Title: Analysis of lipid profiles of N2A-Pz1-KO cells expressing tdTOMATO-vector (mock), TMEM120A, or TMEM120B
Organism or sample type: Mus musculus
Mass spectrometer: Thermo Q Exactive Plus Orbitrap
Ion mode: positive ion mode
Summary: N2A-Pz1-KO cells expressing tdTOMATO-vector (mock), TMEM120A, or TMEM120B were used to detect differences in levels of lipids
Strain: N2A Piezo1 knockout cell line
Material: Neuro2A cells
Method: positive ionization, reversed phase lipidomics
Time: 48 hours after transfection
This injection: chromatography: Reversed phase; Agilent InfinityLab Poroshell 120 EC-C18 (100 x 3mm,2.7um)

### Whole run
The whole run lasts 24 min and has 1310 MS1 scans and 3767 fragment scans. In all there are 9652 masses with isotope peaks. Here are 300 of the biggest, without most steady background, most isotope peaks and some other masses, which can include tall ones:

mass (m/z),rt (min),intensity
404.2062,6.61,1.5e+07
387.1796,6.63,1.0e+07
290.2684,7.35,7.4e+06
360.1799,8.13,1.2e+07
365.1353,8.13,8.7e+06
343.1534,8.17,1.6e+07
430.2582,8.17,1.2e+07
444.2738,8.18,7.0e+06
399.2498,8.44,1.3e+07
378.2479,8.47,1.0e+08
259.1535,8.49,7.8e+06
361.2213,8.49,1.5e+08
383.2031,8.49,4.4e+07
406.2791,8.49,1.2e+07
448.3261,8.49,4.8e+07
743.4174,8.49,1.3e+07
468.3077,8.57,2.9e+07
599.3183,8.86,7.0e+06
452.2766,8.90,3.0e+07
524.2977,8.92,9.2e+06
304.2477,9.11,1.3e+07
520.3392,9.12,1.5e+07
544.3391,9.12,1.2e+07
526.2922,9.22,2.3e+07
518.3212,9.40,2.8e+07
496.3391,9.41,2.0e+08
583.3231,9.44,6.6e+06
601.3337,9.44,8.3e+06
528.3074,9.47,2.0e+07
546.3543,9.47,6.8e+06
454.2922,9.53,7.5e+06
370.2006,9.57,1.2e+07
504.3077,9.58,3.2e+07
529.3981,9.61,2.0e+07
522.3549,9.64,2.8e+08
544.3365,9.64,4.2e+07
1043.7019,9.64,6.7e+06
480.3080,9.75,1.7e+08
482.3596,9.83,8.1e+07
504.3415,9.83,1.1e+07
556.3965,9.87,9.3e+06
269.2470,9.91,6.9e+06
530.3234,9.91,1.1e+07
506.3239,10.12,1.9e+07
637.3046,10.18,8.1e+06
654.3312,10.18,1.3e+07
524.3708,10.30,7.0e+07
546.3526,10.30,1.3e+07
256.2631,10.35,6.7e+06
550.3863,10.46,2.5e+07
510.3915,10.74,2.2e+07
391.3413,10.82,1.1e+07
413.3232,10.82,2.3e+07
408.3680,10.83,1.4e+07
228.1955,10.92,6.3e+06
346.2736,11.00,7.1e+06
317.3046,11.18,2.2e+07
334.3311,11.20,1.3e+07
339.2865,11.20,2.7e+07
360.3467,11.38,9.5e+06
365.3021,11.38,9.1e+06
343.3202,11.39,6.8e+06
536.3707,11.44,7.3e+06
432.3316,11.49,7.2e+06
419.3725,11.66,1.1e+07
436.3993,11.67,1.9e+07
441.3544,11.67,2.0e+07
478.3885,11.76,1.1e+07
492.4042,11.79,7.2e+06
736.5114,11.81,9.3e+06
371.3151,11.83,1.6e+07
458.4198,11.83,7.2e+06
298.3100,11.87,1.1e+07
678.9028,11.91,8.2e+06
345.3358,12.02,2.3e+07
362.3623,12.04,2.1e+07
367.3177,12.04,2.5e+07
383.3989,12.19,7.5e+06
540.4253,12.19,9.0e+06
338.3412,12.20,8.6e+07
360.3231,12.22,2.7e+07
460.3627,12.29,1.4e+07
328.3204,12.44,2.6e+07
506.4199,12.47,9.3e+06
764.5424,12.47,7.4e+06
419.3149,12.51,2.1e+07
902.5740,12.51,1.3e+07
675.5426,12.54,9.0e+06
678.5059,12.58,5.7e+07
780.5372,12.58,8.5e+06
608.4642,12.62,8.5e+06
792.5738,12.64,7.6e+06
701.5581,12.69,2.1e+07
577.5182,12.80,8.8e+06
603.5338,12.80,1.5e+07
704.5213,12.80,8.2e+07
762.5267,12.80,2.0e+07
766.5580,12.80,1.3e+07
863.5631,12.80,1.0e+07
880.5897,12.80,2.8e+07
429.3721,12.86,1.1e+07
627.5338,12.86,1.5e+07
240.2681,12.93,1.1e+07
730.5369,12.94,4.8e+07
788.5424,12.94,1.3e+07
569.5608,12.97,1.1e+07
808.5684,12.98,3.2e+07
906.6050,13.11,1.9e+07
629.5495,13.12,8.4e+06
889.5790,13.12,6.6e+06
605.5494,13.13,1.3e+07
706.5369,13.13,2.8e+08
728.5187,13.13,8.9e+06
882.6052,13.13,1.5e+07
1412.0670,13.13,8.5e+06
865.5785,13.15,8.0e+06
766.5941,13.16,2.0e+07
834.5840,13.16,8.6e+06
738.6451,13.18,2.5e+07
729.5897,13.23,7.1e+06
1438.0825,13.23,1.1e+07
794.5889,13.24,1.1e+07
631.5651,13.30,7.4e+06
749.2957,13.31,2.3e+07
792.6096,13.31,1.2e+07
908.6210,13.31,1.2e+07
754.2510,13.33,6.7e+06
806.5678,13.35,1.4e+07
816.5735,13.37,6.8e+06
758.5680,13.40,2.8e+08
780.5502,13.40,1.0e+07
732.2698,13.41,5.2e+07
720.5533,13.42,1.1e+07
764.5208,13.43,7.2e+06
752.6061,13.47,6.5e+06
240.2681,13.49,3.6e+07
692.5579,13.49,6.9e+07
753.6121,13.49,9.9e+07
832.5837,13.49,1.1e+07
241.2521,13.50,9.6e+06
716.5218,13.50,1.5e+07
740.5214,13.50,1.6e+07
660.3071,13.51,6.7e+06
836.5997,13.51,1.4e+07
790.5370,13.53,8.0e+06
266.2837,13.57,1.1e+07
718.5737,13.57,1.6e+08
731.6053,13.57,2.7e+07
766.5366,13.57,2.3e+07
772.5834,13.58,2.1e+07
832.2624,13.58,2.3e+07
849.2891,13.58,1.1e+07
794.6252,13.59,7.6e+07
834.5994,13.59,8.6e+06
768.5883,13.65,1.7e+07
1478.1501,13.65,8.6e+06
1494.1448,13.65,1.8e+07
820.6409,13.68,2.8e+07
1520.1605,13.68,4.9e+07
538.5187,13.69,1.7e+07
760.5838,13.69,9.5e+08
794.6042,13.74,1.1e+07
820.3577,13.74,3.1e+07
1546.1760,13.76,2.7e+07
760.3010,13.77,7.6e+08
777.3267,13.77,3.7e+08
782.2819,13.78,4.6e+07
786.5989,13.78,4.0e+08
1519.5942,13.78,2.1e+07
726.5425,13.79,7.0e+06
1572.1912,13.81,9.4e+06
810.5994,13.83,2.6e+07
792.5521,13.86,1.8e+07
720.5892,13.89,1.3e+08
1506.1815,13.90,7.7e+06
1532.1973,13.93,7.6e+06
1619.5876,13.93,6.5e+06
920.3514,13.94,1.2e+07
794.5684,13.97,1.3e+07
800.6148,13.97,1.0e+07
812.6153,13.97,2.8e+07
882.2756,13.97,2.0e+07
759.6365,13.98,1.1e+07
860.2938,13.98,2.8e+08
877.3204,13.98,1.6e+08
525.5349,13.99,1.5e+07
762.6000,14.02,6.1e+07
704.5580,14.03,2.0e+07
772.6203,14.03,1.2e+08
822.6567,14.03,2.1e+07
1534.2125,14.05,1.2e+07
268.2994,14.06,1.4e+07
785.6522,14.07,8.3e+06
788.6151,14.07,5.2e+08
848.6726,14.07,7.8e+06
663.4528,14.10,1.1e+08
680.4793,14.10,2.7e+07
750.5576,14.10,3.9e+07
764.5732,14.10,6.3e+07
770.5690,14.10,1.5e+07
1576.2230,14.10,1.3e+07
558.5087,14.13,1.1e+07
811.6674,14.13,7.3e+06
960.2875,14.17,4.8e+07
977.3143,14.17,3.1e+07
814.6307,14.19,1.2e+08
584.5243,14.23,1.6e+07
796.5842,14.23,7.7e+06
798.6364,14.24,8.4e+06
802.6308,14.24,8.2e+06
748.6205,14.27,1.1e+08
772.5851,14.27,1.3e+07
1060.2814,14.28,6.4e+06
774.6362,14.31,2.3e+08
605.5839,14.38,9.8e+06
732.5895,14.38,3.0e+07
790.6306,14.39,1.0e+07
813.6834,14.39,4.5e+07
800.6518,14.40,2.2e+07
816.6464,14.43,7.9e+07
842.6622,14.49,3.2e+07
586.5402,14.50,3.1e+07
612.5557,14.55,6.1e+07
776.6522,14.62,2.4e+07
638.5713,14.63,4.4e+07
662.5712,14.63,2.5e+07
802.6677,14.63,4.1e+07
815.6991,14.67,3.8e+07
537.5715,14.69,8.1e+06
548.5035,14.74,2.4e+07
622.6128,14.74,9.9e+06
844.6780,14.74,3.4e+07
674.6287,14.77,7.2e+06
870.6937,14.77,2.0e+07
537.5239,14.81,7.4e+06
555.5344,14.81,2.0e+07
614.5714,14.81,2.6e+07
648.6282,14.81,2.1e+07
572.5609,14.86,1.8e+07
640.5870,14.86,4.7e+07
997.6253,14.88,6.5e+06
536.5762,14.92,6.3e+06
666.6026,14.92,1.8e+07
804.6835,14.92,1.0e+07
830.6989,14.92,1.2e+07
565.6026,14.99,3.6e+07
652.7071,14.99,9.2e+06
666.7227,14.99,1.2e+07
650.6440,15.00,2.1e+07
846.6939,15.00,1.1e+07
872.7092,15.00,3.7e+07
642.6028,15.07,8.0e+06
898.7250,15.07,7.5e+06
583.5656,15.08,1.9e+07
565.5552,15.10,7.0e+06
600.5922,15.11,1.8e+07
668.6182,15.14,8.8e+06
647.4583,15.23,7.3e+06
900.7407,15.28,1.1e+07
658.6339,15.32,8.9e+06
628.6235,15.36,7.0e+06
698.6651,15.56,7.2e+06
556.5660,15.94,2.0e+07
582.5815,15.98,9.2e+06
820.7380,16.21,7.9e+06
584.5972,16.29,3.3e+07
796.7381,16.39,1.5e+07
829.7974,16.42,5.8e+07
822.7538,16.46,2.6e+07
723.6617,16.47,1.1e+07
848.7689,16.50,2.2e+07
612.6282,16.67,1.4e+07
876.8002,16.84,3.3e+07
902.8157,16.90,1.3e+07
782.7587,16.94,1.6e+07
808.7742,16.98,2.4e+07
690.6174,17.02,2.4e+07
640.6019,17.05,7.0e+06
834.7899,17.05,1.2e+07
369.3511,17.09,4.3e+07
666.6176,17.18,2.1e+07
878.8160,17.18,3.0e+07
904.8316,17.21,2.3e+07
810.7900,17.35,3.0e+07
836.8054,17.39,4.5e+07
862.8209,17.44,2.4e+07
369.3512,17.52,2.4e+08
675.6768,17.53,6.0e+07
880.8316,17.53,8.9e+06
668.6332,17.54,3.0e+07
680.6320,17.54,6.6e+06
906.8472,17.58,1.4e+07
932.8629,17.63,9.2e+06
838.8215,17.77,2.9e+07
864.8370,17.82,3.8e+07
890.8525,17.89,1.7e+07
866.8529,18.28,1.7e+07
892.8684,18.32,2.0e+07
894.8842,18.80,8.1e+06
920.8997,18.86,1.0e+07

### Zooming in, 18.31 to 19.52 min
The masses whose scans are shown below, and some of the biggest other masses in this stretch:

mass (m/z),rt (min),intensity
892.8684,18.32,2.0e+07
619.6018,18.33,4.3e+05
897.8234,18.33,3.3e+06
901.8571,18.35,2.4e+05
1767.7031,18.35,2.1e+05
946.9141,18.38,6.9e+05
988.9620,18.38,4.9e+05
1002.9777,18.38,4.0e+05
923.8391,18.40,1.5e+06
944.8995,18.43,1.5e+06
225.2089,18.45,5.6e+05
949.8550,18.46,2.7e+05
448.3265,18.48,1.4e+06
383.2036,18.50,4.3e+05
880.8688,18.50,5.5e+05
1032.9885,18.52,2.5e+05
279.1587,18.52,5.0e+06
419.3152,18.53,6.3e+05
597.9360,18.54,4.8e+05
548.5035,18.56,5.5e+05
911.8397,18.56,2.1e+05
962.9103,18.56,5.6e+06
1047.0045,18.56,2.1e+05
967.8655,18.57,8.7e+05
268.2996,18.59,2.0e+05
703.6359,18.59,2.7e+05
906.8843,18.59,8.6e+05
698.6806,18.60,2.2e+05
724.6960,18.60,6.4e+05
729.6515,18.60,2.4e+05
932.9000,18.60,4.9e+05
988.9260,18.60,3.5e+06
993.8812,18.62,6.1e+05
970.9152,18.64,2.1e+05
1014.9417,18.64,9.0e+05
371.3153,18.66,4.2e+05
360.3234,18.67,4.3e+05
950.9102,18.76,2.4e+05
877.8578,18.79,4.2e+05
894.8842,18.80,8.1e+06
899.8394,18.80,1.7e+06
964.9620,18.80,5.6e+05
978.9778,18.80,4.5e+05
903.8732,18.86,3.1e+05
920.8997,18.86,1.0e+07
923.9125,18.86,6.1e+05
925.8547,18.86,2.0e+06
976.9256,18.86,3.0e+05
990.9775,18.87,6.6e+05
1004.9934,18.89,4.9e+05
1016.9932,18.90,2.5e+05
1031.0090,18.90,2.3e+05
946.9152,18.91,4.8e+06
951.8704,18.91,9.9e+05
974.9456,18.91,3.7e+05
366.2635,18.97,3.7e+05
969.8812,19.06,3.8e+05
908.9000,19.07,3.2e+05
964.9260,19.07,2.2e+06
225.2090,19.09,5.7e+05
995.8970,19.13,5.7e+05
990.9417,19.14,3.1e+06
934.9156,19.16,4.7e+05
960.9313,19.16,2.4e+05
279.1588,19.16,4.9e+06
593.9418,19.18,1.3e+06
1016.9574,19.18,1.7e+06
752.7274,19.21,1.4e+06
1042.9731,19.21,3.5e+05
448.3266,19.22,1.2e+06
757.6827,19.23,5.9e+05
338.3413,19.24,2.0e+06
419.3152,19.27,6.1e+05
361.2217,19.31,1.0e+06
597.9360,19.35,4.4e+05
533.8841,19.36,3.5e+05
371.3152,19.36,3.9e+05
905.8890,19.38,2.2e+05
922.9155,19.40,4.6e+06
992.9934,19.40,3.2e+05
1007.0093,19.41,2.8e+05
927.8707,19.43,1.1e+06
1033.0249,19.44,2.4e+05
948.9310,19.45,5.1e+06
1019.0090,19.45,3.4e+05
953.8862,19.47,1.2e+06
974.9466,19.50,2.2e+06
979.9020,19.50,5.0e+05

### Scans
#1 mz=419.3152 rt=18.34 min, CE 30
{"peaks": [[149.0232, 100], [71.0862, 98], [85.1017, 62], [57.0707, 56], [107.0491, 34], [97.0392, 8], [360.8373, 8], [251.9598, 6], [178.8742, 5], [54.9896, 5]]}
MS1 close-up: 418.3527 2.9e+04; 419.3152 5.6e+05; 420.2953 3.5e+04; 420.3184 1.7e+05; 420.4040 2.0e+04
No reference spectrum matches. No confident formula. Low-mass fragments fit 107.0491 C7H7O+, 85.1017 C6H13+, 71.0862 C5H11+.

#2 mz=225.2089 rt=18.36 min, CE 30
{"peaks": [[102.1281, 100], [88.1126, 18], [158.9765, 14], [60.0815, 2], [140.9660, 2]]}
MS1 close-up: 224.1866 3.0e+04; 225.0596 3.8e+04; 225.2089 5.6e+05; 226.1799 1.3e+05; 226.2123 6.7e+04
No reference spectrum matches. No confident formula. Low-mass fragments fit 102.1281 C6H16N+, 88.1126 C5H14N+.

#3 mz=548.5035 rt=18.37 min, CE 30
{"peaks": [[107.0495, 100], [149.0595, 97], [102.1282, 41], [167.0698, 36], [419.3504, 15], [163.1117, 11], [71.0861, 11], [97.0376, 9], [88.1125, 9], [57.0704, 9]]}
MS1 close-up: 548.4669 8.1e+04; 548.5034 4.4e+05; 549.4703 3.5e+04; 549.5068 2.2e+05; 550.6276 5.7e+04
Composition C35H66NO3+; not identified further.
Assigned peaks:
  167.0698 C9H11O3+
  163.1117 C11H15O+
  149.0595 C9H9O2+
  107.0495 C7H7O+
  71.0861 C5H11+
  57.0704 C4H9+

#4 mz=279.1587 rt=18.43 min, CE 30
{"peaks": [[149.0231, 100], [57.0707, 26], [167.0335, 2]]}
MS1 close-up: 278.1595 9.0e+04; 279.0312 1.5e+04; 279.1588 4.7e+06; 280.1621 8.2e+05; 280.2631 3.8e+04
Ion C16H23O4+, likely [M+H]+ of C16H22O4; structure open.
Assigned peaks:
  149.0231 C8H5O3+
  57.0707 C4H9+

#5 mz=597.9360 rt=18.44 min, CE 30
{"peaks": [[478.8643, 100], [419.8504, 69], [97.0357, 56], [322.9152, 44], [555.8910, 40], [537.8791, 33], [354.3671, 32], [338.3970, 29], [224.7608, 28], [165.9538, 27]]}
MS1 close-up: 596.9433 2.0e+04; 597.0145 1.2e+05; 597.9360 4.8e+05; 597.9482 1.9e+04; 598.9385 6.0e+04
Likely inorganic or metal-containing ion.

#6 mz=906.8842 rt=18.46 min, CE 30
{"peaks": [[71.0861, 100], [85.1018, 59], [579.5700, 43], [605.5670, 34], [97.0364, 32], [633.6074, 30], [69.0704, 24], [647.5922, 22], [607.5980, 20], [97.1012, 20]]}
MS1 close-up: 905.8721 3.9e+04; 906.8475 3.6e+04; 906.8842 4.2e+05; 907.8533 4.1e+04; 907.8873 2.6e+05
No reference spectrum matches. No confident formula. Low-mass fragments fit 97.1012 C7H13+, 85.1018 C6H13+, 71.0861 C5H11+, 69.0704 C5H9+.

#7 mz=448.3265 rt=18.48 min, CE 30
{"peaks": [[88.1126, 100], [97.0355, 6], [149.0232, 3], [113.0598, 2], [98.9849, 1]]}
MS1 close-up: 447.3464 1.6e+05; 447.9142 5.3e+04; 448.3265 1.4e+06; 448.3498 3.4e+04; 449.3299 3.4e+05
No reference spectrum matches. Ranked ion formulas (unconfirmed): C23H46NO7+ 0.77. Low-mass fragments fit 88.1126 C5H14N+.

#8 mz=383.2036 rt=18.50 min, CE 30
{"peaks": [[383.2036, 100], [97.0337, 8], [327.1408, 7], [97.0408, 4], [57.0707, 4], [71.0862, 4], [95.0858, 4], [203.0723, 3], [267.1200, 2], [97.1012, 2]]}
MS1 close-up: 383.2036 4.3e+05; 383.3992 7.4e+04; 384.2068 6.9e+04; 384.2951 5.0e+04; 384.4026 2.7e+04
Best ion formula, uncertain: C18H32NaO7+. A better scan would help confirm this.

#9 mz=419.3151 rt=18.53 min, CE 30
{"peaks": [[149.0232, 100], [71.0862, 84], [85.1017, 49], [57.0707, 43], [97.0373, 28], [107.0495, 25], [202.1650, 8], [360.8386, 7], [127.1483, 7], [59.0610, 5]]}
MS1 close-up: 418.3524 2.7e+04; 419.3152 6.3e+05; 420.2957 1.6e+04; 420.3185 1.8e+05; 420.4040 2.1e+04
Ion C26H43O4+, likely [M+H]+ of C26H42O4; structure open.
Assigned peaks:
  149.0232 C8H5O3+
  127.1483 C9H19+
  107.0495 C7H7O+
  85.1017 C6H13+
  71.0862 C5H11+
  57.0707 C4H9+

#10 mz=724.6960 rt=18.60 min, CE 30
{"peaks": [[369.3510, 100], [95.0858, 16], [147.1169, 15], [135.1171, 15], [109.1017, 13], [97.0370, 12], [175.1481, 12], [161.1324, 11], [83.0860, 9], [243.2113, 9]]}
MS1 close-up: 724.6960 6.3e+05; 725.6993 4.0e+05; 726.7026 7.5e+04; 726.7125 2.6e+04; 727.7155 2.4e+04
CE 22:1, C49H86O2, [M+NH4]+; cholesteryl ester by its class-specific fragments. Double-bond position and branching are not determined.
Assigned peaks:
  243.2113 C18H27+
  175.1481 C13H19+
  161.1324 C12H17+
  147.1169 C11H15+
  135.1171 C10H15+
  109.1017 C8H13+
  95.0858 C7H11+
  83.0860 C6H11+

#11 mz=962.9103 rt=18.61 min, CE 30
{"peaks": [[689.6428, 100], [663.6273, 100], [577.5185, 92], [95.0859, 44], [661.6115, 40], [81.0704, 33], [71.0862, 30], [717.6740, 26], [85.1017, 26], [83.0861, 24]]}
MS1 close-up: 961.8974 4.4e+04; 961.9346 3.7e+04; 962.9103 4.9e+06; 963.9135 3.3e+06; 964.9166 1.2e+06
[M+NH4]+ of TG 58:1, C61H116O6 (rule-based lipid annotation).
Assigned peaks:
  95.0859 C7H11+
  85.1017 C6H13+
  83.0861 C6H11+
  81.0704 C6H9+
  71.0862 C5H11+

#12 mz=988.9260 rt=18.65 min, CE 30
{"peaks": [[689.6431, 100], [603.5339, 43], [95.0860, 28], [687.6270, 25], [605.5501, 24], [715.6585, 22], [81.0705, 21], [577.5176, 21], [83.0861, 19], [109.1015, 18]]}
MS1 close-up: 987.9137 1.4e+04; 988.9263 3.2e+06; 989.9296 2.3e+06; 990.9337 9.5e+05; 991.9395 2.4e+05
[M+NH4]+ of TG 60:2, C63H118O6 (rule-based lipid annotation). Only the total of carbons and double bonds is known.
Assigned peaks:
  109.1015 C8H13+
  95.0860 C7H11+
  83.0861 C6H11+
  81.0705 C6H9+

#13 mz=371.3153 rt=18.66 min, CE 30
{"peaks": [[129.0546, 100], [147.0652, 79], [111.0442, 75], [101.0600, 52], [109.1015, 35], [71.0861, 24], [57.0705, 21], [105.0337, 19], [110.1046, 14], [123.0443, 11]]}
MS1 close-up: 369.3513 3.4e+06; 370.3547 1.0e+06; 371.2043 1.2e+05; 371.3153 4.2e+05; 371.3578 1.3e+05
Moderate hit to Di(2-ethylhexyl) adipate, CCCCC(CC)COC(=O)CCCCC(=O)OCC(CC)CCCC; C22H42O4 as [M+H]+. The formula is firmer than the structure.
Assigned peaks:
  147.0652 C6H11O4+
  129.0546 C6H9O3+
  111.0442 C6H7O2+
  101.0600 C5H9O2+
  71.0861 C5H11+
  57.0705 C4H9+

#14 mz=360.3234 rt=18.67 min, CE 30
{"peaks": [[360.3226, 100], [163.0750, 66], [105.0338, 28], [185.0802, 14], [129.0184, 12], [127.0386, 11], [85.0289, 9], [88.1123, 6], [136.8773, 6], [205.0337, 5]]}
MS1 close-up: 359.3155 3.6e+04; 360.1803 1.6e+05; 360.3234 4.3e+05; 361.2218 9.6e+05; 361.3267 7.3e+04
Composition C22H43NNaO+; not identified further. This ion alone may not settle the call.

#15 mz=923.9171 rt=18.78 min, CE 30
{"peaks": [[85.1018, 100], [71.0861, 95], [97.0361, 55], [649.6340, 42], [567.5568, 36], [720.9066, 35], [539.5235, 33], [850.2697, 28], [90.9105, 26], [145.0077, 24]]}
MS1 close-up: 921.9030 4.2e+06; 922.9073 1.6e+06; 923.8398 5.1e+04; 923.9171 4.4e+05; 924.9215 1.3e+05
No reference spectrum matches. No confident formula. Low-mass fragments fit 85.1018 C6H13+, 71.0861 C5H11+.

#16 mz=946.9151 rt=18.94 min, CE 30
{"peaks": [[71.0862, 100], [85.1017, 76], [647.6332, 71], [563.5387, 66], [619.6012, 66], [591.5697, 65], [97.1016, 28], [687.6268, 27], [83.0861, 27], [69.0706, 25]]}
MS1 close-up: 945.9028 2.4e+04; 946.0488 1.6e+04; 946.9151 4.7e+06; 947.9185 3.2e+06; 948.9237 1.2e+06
Best ion formula, uncertain: C61H120NO5+.
Assigned peaks:
  97.1016 C7H13+
  85.1017 C6H13+
  83.0861 C6H11+
  71.0862 C5H11+
  69.0706 C5H9+

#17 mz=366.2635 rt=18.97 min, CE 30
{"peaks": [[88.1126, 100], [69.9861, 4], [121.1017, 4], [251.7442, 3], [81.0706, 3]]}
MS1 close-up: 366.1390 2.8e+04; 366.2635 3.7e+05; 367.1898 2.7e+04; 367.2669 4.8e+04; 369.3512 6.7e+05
Best ion formula, uncertain: C21H36NO4+.
Assigned peaks:
  88.1126 C5H14N+

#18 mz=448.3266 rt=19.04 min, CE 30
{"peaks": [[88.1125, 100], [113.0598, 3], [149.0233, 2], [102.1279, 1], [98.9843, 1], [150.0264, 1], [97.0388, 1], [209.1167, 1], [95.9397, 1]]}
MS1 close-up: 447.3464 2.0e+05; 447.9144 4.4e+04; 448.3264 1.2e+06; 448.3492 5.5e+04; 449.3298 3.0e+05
Precursor ion composition C23H46NO7+; no structure assigned.

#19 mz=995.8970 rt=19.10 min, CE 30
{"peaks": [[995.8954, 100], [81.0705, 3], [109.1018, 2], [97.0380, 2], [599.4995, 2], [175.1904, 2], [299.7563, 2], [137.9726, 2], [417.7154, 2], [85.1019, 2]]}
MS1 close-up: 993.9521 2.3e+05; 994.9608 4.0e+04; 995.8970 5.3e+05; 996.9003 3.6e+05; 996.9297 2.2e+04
Composition C63H120NaO6+; not identified further. This ion alone may not settle the call.

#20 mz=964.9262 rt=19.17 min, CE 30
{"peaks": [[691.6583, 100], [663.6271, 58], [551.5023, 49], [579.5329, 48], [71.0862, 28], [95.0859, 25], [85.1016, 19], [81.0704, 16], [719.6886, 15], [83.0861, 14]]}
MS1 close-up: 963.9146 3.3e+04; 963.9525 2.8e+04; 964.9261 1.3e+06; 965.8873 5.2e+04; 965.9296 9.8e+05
Lipid: TG 58:0 (C61H118O6, [M+NH4]+).
Assigned peaks:
  95.0859 C7H11+
  85.1016 C6H13+
  83.0861 C6H11+
  81.0704 C6H9+
  71.0862 C5H11+

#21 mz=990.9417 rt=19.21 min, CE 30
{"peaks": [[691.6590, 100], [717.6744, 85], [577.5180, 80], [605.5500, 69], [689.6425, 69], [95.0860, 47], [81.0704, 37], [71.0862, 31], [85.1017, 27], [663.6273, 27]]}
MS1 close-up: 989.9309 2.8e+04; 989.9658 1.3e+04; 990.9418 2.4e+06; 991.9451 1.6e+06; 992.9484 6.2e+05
triacylglycerol; TG 60:1; C63H120O6; [M+NH4]+.
Assigned peaks:
  95.0860 C7H11+
  85.1017 C6H13+
  81.0704 C6H9+
  71.0862 C5H11+

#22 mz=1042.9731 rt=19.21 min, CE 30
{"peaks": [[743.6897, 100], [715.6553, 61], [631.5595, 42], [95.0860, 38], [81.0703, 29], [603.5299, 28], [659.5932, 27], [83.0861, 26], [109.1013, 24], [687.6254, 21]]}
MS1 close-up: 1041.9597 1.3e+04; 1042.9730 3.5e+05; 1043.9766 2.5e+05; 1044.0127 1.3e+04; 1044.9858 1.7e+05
Composition C67H128NO6+; not identified further.

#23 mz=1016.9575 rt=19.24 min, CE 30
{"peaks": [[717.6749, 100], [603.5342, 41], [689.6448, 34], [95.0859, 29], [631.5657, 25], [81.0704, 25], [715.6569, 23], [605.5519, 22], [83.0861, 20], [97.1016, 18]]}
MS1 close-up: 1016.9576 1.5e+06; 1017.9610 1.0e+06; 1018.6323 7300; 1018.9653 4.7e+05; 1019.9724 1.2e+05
Lipid: TG 62:2 (C65H122O6, [M+NH4]+).
Assigned peaks:
  689.6448 C45H85O4+
  605.5519 C39H73O4+
  97.1016 C7H13+
  95.0859 C7H11+
  83.0861 C6H11+
  81.0704 C6H9+

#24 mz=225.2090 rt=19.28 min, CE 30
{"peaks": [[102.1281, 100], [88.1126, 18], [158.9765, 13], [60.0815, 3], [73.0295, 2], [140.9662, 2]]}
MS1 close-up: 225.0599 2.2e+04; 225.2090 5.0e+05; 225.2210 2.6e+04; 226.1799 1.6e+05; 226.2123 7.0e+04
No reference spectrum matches. No confident formula. Low-mass fragments fit 102.1281 C6H16N+, 88.1126 C5H14N+.

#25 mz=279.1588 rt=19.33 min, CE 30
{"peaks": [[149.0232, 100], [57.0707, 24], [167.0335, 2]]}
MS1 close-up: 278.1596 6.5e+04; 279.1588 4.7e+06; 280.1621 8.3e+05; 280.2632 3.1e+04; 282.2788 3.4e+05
Ion C16H23O4+, likely [M+H]+ of C16H22O4; structure open.
Assigned peaks:
  149.0232 C8H5O3+
  57.0707 C4H9+

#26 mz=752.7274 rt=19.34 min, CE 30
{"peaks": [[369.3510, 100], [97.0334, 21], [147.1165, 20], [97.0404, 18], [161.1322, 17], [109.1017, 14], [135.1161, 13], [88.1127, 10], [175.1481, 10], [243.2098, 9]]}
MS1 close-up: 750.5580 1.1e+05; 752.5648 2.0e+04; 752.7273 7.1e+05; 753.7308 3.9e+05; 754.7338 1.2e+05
CE 24:1, C51H90O2, [M+NH4]+; cholesteryl ester by its class-specific fragments.
Assigned peaks:
  175.1481 C13H19+
  161.1322 C12H17+
  147.1165 C11H15+
  109.1017 C8H13+
  88.1127 C5H14N+

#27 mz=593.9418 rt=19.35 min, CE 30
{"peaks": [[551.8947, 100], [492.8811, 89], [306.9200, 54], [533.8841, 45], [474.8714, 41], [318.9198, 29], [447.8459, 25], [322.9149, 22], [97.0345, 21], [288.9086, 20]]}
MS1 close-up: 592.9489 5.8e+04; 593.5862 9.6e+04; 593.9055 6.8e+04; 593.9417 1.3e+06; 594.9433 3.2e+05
Likely inorganic or metal-containing ion.

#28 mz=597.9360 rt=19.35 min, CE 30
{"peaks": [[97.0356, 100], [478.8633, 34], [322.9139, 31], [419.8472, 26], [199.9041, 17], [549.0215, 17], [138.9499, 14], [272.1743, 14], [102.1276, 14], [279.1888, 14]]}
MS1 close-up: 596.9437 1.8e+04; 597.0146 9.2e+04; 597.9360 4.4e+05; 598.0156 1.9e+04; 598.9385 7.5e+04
Likely inorganic or metal-containing ion. A better scan would help confirm this.

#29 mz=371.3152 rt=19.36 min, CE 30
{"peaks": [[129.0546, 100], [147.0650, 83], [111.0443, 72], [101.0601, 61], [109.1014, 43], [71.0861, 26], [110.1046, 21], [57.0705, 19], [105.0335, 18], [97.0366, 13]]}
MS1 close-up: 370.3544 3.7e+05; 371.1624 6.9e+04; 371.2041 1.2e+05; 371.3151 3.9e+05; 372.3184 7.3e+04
[M+H]+ of C22H42O4; best candidate, uncertain: Di(2-ethylhexyl) adipate, CCCCC(CC)COC(=O)CCCCC(=O)OCC(CC)CCCC. Likely class: Fatty Acyls.
Structure candidates for C22H42O4 [M+H]+, most likely first:
  Di(2-ethylhexyl) adipate, CCCCC(CC)COC(=O)CCCCC(=O)OCC(CC)CCCC: 70%
  not listed: 30%
Assigned peaks:
  147.0650 C6H11O4+
  129.0546 C6H9O3+
  111.0443 C6H7O2+
  109.1014 C8H13+
  105.0335 C7H5O+
  101.0601 C5H9O2+
  71.0861 C5H11+
  57.0705 C4H9+

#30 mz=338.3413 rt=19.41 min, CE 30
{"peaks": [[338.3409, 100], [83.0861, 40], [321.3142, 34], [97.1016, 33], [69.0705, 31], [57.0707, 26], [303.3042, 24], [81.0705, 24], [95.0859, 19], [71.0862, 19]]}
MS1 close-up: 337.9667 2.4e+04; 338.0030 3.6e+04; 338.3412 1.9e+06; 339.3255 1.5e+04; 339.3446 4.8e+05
Ion C22H44NO+, likely [M+H]+ of C22H43NO; structure open.
Assigned peaks:
  338.3409 precursor
  97.1016 C7H13+
  95.0859 C7H11+
  83.0861 C6H11+
  81.0705 C6H9+
  71.0862 C5H11+
  69.0705 C5H9+
  57.0707 C4H9+

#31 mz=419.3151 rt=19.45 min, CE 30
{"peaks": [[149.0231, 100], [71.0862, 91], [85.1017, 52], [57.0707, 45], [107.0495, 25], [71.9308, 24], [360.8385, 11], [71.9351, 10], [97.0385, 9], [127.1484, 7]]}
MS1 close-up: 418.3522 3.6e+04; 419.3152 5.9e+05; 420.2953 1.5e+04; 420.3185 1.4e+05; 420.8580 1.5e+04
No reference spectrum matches. No confident formula. Low-mass fragments fit 127.1484 C9H19+, 107.0495 C7H7O+, 85.1017 C6H13+, 71.0862 C5H11+.

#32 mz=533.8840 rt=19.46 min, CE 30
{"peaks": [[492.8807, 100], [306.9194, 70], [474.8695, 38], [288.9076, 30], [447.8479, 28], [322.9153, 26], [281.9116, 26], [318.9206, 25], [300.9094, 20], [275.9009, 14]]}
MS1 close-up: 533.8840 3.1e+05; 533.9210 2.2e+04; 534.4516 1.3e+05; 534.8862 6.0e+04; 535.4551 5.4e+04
Likely inorganic or metal-containing ion.

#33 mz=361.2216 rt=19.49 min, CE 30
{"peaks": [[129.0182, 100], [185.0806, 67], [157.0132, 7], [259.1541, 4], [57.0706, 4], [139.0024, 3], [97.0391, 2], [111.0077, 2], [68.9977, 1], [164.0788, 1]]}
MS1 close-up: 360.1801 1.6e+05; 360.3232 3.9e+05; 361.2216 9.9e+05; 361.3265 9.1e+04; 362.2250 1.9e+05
C18H32O7, seen as [M+H]+. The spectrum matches Tributyl citrate, CCCCOC(=O)CC(O)(CC(=O)OCCCC)C(=O)OCCCC (MSI level 2).
Assigned peaks:
  185.0806 C9H13O4+
  157.0132 C6H5O5+
  129.0182 C5H5O4+
  111.0077 C5H3O3+
  68.9977 C3HO2+
  57.0706 C4H9+ from *CCCC

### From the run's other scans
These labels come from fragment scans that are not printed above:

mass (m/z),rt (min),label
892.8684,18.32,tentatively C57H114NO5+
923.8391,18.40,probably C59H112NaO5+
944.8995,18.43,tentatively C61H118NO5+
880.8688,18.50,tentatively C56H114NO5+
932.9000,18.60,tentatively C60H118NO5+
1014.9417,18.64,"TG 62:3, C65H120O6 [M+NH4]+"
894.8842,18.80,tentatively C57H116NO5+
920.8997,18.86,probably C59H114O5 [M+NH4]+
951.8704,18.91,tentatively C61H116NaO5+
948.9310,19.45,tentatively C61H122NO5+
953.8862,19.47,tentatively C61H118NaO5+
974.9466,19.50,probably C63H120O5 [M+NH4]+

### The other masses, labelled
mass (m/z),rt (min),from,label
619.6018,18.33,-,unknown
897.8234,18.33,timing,probably [M+Na]+ of the molecule that gives 892.8684 (tentatively C57H110O5)
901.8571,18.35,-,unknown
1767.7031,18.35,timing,probably [2M+NH4]+ of the molecule that gives 892.8684 (tentatively C57H110O5)
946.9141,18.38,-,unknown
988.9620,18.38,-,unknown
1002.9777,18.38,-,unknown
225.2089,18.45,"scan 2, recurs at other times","unknown (perhaps background, or a peak's tail)"
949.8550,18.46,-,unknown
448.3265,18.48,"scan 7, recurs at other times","unknown (perhaps background, or a peak's tail)"
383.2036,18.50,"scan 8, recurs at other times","tentatively C18H32NaO7+ (perhaps background, or a peak's tail)"
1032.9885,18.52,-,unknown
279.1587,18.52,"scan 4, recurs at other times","probably C16H22O4 [M+H]+ (perhaps background, or a peak's tail)"
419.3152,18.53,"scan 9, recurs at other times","probably C26H42O4 [M+H]+ (perhaps background, or a peak's tail)"
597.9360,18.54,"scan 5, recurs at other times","probably an inorganic or metal-containing ion (perhaps background, or a peak's tail)"
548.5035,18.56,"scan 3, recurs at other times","C35H66NO3+ (perhaps background, or a peak's tail)"
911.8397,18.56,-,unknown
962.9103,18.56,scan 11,"TG 58:1, C61H116O6 [M+NH4]+"
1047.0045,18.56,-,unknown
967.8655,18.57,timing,probably [M+Na]+ of the molecule that gives 962.9103 (TG 58:1)
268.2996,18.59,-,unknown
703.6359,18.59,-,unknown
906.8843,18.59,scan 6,unknown
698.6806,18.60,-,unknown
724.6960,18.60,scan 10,"CE 22:1, C49H86O2 [M+NH4]+"
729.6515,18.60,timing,probably [M+Na]+ of the molecule that gives 724.6960 (CE 22:1)
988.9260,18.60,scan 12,"TG 60:2, C63H118O6 [M+NH4]+"
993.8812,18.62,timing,probably [M+Na]+ of the molecule that gives 988.9260 (TG 60:2)
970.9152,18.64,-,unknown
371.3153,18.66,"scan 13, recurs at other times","tentatively Di(2-ethylhexyl) adipate or an isomer, C22H42O4 [M+H]+, usually a lab contaminant (perhaps background, or a peak's tail)"
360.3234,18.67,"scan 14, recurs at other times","probably C22H43NNaO+ (perhaps background, or a peak's tail)"
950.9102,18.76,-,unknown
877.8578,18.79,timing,probably [M+H]+ of the molecule that gives 894.8842 (tentatively C57H112O5)
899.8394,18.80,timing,probably [M+Na]+ of the molecule that gives 894.8842 (tentatively C57H112O5)
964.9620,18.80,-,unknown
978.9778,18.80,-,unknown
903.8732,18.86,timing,probably [M+H]+ of the molecule that gives 920.8997 (C59H114O5)
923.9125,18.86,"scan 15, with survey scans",probably an isotope peak of 920.8997
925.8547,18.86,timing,probably [M+Na]+ of the molecule that gives 920.8997 (C59H114O5)
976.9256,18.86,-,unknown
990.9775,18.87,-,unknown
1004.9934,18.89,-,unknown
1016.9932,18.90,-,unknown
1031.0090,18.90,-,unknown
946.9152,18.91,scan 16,tentatively C61H120NO5+
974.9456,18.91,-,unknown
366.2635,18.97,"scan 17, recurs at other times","tentatively C21H36NO4+ (perhaps background, or a peak's tail)"
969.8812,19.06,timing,probably [M+Na]+ of the molecule that gives 964.9260 (TG 58:0)
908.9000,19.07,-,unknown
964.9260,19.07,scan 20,"TG 58:0, C61H118O6 [M+NH4]+"
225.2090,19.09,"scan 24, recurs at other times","unknown (perhaps background, or a peak's tail)"
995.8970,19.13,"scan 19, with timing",probably [M+Na]+ of the molecule that gives 990.9417 (TG 60:1)
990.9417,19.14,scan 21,"TG 60:1, C63H120O6 [M+NH4]+"
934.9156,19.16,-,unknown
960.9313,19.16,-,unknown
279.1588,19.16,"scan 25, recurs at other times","probably C16H22O4 [M+H]+ (perhaps background, or a peak's tail)"
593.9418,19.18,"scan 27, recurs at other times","probably an inorganic or metal-containing ion (perhaps background, or a peak's tail)"
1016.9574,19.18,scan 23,"TG 62:2, C65H122O6 [M+NH4]+"
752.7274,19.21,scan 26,"CE 24:1, C51H90O2 [M+NH4]+"
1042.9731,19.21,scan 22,probably C67H128NO6+
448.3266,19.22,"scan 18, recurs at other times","C23H46NO7+ (perhaps background, or a peak's tail)"
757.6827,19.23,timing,probably [M+Na]+ of the molecule that gives 752.7274 (CE 24:1)
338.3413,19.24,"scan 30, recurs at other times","probably C22H43NO [M+H]+ (perhaps background, or a peak's tail)"
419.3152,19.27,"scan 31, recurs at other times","unknown (perhaps background, or a peak's tail)"
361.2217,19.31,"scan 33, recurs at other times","putatively Tributyl citrate, C18H32O7 [M+H]+, usually a lab contaminant (perhaps background, or a peak's tail)"
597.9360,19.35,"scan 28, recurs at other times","probably an inorganic or metal-containing ion (perhaps background, or a peak's tail)"
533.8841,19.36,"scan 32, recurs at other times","probably an inorganic or metal-containing ion (perhaps background, or a peak's tail)"
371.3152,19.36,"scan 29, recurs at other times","tentatively Di(2-ethylhexyl) adipate, C22H42O4 [M+H]+, usually a lab contaminant (perhaps background, or a peak's tail)"
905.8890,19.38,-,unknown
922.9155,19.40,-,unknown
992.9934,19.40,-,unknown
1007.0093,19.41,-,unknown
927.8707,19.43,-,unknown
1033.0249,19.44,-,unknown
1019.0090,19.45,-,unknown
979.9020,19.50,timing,probably [M+Na]+ of the molecule that gives 974.9466 (C63H120O5)

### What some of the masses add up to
- At 18.32 min, 3 masses probably come from one molecule, C57H110O5: 892.8684 [M+NH4]+, 897.8234 [M+Na]+ and 1767.7031 [2M+NH4]+.
- At 18.56 min, 2 masses probably come from one molecule, TG 58:1 (C61H116O6): 962.9103 [M+NH4]+ and 967.8655 [M+Na]+.
- At 18.60 min, 2 masses probably come from one molecule, TG 60:2 (C63H118O6): 988.9260 [M+NH4]+ and 993.8812 [M+Na]+.
- At 18.60 min, 2 masses probably come from one molecule, CE 22:1 (C49H86O2): 724.6960 [M+NH4]+ and 729.6515 [M+Na]+.
- At 18.80 min, 3 masses probably come from one molecule, C57H112O5: 894.8842 [M+NH4]+, 877.8578 [M+H]+ and 899.8394 [M+Na]+.
- At 18.86 min, 3 masses probably come from one molecule, C59H114O5: 920.8997 [M+NH4]+, 903.8732 [M+H]+ and 925.8547 [M+Na]+.
- At 19.07 min, 2 masses probably come from one molecule, TG 58:0 (C61H118O6): 964.9260 [M+NH4]+ and 969.8812 [M+Na]+.
- At 19.14 min, 2 masses probably come from one molecule, TG 60:1 (C63H120O6): 990.9417 [M+NH4]+ and 995.8970 [M+Na]+.
- At 19.21 min, 2 masses probably come from one molecule, CE 24:1 (C51H90O2): 752.7274 [M+NH4]+ and 757.6827 [M+Na]+.
- At 19.50 min, 2 masses probably come from one molecule, C63H120O5: 974.9466 [M+NH4]+ and 979.9020 [M+Na]+.